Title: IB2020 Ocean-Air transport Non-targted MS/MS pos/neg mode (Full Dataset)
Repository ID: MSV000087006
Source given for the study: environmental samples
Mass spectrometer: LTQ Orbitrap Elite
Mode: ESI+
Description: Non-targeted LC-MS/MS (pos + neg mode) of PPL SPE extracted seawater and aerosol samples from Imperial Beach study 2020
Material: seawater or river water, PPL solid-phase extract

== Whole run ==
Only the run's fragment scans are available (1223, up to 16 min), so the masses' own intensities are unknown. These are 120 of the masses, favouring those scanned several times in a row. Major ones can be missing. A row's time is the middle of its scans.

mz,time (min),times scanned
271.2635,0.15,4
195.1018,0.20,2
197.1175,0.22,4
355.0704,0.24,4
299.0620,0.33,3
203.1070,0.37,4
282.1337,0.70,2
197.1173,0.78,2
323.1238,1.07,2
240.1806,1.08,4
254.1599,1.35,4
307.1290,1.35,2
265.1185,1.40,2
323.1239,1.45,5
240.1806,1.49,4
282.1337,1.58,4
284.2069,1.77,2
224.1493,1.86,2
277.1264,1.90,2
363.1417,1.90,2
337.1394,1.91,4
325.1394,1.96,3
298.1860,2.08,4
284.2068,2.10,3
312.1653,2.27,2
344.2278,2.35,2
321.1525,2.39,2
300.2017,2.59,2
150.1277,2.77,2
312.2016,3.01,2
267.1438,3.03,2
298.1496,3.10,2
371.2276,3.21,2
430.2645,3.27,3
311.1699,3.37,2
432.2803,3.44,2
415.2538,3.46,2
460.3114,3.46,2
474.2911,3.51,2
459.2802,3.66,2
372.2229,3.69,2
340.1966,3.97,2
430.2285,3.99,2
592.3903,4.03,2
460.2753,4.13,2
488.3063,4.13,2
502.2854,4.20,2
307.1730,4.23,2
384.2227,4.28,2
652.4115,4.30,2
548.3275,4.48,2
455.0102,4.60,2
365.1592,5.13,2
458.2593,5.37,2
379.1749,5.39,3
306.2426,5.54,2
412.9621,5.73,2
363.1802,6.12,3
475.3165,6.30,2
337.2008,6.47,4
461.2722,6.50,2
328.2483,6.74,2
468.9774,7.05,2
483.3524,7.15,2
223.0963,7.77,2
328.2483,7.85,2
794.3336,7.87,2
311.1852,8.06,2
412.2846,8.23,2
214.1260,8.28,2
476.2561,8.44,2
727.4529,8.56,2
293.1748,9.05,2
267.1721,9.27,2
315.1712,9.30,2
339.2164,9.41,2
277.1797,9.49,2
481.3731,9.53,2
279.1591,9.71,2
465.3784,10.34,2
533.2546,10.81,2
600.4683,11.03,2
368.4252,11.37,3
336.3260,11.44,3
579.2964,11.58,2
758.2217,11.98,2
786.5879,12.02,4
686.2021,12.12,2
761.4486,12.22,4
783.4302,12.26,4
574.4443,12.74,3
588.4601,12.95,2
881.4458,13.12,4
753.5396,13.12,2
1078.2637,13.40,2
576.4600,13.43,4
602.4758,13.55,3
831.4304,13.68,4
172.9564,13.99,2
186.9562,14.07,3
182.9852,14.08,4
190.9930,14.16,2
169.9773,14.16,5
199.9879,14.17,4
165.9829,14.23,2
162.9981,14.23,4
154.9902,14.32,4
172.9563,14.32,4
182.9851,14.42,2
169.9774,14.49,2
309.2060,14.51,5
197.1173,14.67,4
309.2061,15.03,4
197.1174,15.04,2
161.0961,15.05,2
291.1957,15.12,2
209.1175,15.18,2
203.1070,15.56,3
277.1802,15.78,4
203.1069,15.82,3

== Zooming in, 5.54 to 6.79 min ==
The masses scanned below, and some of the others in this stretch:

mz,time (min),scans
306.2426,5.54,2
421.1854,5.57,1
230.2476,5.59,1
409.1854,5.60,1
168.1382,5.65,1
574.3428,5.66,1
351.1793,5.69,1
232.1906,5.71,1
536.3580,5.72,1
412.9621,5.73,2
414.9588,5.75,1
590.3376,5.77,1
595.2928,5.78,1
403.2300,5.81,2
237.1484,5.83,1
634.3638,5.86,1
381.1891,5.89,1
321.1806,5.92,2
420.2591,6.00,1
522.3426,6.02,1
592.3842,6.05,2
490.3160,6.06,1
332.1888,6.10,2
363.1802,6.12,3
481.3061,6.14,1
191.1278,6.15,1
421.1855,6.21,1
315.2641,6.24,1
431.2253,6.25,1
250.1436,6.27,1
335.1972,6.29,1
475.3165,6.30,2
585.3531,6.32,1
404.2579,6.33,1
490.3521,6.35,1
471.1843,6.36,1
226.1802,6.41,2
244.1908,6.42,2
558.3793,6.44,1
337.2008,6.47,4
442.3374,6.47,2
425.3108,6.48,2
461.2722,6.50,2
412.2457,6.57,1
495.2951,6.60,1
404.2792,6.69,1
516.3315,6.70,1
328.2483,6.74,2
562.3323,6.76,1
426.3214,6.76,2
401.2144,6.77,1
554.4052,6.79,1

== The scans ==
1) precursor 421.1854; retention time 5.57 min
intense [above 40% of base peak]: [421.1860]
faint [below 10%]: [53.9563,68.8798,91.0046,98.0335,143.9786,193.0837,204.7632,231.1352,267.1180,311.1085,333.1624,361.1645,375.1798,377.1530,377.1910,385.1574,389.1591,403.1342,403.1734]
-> Tentative composition C22H29O8+.

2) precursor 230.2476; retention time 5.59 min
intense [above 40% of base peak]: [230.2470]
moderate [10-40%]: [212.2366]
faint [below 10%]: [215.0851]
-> Ion C14H32NO+, likely [M+H]+ of C14H31NO; structure open.
Possible structures for C14H31NO [M+H]+ (probability): 0.28 14-aminotetradecan-1-ol, NCCCCCCCCCCCCCCO; 0.09 12-(dimethylamino)dodecan-6-ol, CCCCCC(O)CCCCCCN(C)C; 0.03 1-(dimethylamino)dodecan-2-ol, CCCCCCCCCCC(O)CN(C)C; 0.60 other
Peaks: 212.2366 = C14H30N+ (H2O lost); 230.2470 = C14H32NO+ (precursor)

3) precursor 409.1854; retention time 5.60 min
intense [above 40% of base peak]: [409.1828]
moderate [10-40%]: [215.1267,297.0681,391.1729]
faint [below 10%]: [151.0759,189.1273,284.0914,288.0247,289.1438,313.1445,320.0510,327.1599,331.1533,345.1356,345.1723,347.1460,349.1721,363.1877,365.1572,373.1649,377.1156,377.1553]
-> Ion C21H29O8+, likely [M+H]+ of C21H28O8; structure open.

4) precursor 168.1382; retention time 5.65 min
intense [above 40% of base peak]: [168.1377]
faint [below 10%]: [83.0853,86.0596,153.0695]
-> Composition C10H18NO+; not identified further.
Peaks: 83.0853 = C6H11+ (C4H7NO lost); 86.0596 = C4H8NO+ (C6H10 lost); 168.1377 = C10H18NO+ (precursor)

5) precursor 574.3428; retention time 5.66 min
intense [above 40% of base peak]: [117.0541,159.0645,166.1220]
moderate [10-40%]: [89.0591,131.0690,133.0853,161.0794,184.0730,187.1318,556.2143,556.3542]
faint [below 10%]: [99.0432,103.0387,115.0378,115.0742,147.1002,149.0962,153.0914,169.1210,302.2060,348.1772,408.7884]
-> Composition C25H52NO13+; not identified further. A better scan would help confirm this.
Peaks: 89.0591 = C4H9O2+; 99.0432 = C5H7O2+; 103.0387 = C4H7O3+; 115.0378 = C5H7O3+; 115.0742 = C6H11O2+; 117.0541 = C5H9O3+; 131.0690 = C6H11O3+; 133.0853 = C6H13O3+; 147.1002 = C7H15O3+; 149.0962 = C10H13O+; 153.0914 = C9H13O2+; 159.0645 = C7H11O4+; 161.0794 = C7H13O4+; 166.1220 = C10H16NO+; 169.1210 = C10H17O2+; 187.1318 = C10H19O3+

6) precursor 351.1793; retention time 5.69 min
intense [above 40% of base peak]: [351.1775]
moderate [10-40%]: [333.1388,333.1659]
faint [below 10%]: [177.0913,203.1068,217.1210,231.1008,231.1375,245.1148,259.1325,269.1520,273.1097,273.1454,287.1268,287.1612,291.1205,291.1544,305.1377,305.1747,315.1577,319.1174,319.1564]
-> Ion C19H27O6+, likely [M+H]+ of C19H26O6; structure open. A better scan would help confirm this.
Peaks: 177.0913 = C11H13O2+; 203.1068 = C13H15O2+; 217.1210 = C14H17O2+; 231.1008 = C14H15O3+; 231.1375 = C15H19O2+; 259.1325 = C16H19O3+ (C3H8O3 lost); 269.1520 = C18H21O2+; 287.1268 = C17H19O4+; 305.1377 = C17H21O5+ (C2H6O lost); 305.1747 = C18H25O4+ (CH2O2 lost); 315.1577 = C19H23O4+ (2 H2O lost); 351.1775 = C19H27O6+ (precursor)

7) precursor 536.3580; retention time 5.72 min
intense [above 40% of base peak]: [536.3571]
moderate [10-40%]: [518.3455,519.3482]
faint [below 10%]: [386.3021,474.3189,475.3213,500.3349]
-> Tentative composition C30H50NO7+.
Peaks: 474.3189 = C28H44NO5+ (C2H6O2 lost); 500.3349 = C30H46NO5+ (2 H2O lost); 518.3455 = C30H48NO6+ (H2O lost); 536.3571 = C30H50NO7+ (precursor)

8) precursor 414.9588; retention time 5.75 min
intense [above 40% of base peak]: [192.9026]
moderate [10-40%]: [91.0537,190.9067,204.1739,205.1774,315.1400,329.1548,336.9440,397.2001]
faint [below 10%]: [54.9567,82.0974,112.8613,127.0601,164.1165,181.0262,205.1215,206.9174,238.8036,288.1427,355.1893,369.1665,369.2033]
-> Likely inorganic or metal-containing ion. A better scan would help confirm this.

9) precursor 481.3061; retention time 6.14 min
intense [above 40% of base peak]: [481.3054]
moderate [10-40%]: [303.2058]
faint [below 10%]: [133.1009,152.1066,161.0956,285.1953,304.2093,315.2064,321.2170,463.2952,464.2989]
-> Tentative composition C29H41N2O4+.
Possible structures for C29H40N2O4 [M+H]+ (probability): 0.13 CCC1C(C)CC2C1C=CC1C3CC=CC(=O)NCCCC4NC(=O)C(=C4O)C(=O)CCC3CC12 (in silico); 0.87 other
Peaks: 133.1009 = C10H13+; 152.1066 = C9H14NO+; 161.0956 = C11H13O+; 285.1953 = C18H25N2O+; 303.2058 = C18H27N2O2+; 315.2064 = C19H27N2O2+; 321.2170 = C18H29N2O3+; 463.2952 = C29H39N2O3+ (H2O lost); 481.3054 = C29H41N2O4+ (precursor)

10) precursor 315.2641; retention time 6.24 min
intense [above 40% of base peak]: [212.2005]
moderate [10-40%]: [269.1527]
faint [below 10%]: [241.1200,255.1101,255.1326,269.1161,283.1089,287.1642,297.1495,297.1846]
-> [M+H]+ of C17H34N2O3, probably 2-[3-(decanoylamino)propyl-dimethylazaniumyl]acetate, CCCCCCCCCC(=O)NCCC[N+](C)(C)CC(=O)[O-].
Possible structures for C17H34N2O3 [M+H]+ (probability): 0.70 2-[3-(decanoylamino)propyl-dimethylazaniumyl]acetate, CCCCCCCCCC(=O)NCCC[N+](C)(C)CC(=O)[O-]; 0.30 other
Peaks: 212.2005 = C13H26NO+ from *CCCNC(=O)CCCCCCCCC

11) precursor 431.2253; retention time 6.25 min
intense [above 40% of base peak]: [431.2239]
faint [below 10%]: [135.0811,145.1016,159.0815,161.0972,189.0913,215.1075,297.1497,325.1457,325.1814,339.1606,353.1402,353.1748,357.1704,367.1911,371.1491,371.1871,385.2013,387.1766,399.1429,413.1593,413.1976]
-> Tentative composition C19H36NaO9+. This ion alone may not settle the call.

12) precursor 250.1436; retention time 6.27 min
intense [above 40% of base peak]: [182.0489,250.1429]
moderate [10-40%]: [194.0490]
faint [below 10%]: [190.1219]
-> Composition C14H20NO3+; not identified further. A better scan would help confirm this.

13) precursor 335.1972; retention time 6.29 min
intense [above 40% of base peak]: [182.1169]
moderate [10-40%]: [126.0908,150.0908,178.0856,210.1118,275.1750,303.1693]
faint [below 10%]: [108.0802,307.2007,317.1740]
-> Tentative composition C18H27N2O4+.
Peaks: 108.0802 = C7H10N+; 126.0908 = C7H12NO+; 150.0908 = C9H12NO+; 178.0856 = C10H12NO2+; 182.1169 = C10H16NO2+; 210.1118 = C11H16NO3+; 275.1750 = C16H23N2O2+ (C2H4O2 lost); 303.1693 = C17H23N2O3+ (CH4O lost); 307.2007 = C17H27N2O3+ (CO lost)

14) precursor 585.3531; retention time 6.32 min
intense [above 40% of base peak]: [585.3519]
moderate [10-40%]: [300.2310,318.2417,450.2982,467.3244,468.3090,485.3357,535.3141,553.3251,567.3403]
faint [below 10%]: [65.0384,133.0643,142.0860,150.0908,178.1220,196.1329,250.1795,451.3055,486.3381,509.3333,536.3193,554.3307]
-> Tentative composition C33H49N2O7+.
Peaks: 65.0384 = C5H5+; 133.0643 = C9H9O+; 142.0860 = C7H12NO2+; 150.0908 = C9H12NO+; 178.1220 = C11H16NO+; 196.1329 = C11H18NO2+; 250.1795 = C15H24NO2+; 300.2310 = C20H30NO+; 318.2417 = C20H32NO2+; 450.2982 = C29H40NO3+; 467.3244 = C29H43N2O3+; 468.3090 = C29H42NO4+; 485.3357 = C29H45N2O4+; 535.3141 = C32H43N2O5+; 553.3251 = C32H45N2O6+ (CH4O lost); 567.3403 = C33H47N2O6+ (H2O lost); 585.3519 = C33H49N2O7+ (precursor)

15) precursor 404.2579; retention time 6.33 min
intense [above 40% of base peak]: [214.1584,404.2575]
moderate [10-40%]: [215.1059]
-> Tentative composition C27H34NO2+.
Peaks: 214.1584 = C15H20N+; 215.1059 = C14H15O2+; 404.2575 = C27H34NO2+ (precursor)

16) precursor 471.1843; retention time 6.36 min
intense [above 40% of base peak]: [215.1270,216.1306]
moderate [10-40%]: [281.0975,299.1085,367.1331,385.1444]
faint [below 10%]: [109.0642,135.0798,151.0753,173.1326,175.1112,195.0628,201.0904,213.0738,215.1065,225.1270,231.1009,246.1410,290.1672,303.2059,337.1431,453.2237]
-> By mass alone: 135.0798 C9H11O+, 109.0642 C7H9O+.

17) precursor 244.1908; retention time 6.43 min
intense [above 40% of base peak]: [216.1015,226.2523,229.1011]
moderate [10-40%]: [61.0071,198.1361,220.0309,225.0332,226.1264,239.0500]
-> Composition C13H26NO3+; not identified further. A better scan would help confirm this.

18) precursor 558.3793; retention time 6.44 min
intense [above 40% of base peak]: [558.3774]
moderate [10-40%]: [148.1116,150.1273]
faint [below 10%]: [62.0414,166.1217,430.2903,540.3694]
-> The ion is best explained as C33H52NO6+.
Peaks: 148.1116 = C10H14N+; 150.1273 = C10H16N+; 166.1217 = C10H16NO+; 558.3774 = C33H52NO6+ (precursor)

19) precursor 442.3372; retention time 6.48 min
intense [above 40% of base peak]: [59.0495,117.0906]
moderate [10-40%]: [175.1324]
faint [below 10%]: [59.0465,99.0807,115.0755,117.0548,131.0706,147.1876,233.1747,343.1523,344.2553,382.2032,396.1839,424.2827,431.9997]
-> [M+NH4]+ of C21H44O8; probably PPG (7), CC(O)COC(C)COC(C)COC(C)COC(C)COC(C)COC(C)CO or a near isomer. Likely class: Organooxygen compounds.
Possible structures for C21H44O8 [M+NH4]+ (probability): 0.48 PPG (7), CC(O)COC(C)COC(C)COC(C)COC(C)COC(C)COC(C)CO; 0.06 CC(O)COCC(C)OCC(C)OCC(C)OCC(C)OCC(C)OCC(C)O; 0.46 other
Peaks: 59.0495 = C3H7O+; 99.0807 = C6H11O+; 115.0755 = C6H11O2+; 117.0548 = C5H9O3+; 117.0906 = C6H13O2+; 131.0706 = C6H11O3+; 175.1324 = C9H19O3+; 233.1747 = C12H25O4+

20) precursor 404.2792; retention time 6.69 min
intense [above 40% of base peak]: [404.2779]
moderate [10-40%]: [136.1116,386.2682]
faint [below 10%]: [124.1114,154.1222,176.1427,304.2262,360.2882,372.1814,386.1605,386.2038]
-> Composition C24H38NO4+; not identified further.
Peaks: 124.1114 = C8H14N+; 136.1116 = C9H14N+; 154.1222 = C9H16NO+; 176.1427 = C12H18N+; 304.2262 = C19H30NO2+; 360.2882 = C23H38NO2+ (CO2 lost); 386.2682 = C24H36NO3+ (H2O lost); 404.2779 = C24H38NO4+ (precursor)

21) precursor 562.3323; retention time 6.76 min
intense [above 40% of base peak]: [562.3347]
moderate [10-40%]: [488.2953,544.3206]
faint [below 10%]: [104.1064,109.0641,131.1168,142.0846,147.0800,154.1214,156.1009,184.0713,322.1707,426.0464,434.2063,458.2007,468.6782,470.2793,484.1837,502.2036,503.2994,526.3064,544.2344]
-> Precursor loses H2O to 544.3206. By mass alone: 156.1009 C8H14NO2+, 109.0641 C7H9O+, 104.1064 C5H14NO+.

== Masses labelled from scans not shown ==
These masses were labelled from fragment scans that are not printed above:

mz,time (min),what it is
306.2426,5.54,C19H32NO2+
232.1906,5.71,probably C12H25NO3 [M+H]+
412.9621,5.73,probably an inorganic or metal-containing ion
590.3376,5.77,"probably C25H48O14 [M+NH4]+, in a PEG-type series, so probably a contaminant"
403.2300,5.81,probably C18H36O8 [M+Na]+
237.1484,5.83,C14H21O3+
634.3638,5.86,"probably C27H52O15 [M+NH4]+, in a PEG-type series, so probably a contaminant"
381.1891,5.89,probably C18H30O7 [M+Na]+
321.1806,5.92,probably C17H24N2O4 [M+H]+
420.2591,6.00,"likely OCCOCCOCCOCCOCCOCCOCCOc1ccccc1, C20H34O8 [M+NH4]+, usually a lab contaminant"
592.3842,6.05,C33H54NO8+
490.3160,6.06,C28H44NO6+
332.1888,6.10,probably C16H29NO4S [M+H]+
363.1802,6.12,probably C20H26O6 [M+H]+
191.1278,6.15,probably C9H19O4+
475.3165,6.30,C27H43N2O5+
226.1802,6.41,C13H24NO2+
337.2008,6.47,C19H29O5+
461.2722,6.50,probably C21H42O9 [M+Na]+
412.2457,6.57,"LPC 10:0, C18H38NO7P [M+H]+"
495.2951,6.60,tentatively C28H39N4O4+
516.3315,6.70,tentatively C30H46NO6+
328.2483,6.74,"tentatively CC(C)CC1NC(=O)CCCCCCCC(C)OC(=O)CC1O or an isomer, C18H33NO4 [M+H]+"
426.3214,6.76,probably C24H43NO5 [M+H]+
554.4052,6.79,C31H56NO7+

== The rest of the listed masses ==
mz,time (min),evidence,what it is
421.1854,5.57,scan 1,tentatively C22H29O8+
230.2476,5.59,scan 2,probably C14H31NO [M+H]+
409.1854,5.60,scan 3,probably C21H28O8 [M+H]+
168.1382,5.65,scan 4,C10H18NO+
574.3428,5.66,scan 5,probably C25H52NO13+
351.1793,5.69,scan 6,probably C19H26O6 [M+H]+
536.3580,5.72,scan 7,tentatively C30H50NO7+
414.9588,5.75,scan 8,probably an inorganic or metal-containing ion
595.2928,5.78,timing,"probably [M+Na]+ of the molecule that gives 590.3376 (C25H48O14), in a PEG-type series, so probably a contaminant"
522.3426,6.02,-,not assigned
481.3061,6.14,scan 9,tentatively C29H41N2O4+
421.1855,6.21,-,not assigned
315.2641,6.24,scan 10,"likely 2-[3-(decanoylamino)propyl-dimethylazaniumyl]acetate, C17H34N2O3 [M+H]+, usually a lab contaminant"
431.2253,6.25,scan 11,tentatively C19H36NaO9+
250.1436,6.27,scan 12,probably C14H20NO3+
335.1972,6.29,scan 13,tentatively C18H27N2O4+
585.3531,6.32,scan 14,tentatively C33H49N2O7+
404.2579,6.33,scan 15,tentatively C27H34NO2+
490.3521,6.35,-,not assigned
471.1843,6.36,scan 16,not assigned
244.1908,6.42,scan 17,probably C13H26NO3+
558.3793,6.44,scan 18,C33H52NO6+
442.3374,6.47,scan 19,"likely PPG (7) or an isomer, C21H44O8 [M+NH4]+, usually a lab contaminant"
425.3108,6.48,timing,"probably [M+H]+ of the molecule that gives 442.3374 (likely PPG (7) or an isomer), usually a lab contaminant"
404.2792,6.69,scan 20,C24H38NO4+
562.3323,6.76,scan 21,not assigned
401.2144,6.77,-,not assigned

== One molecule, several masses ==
- At 5.77 min, 2 masses probably come from one molecule, C25H48O14, in a PEG-type series, so probably a contaminant: 590.3376 [M+NH4]+ and 595.2928 [M+Na]+.
- At 6.47 min, 2 masses probably come from one molecule, likely PPG (7) or an isomer (C21H44O8), usually a lab contaminant: 442.3374 [M+NH4]+ and 425.3108 [M+H]+.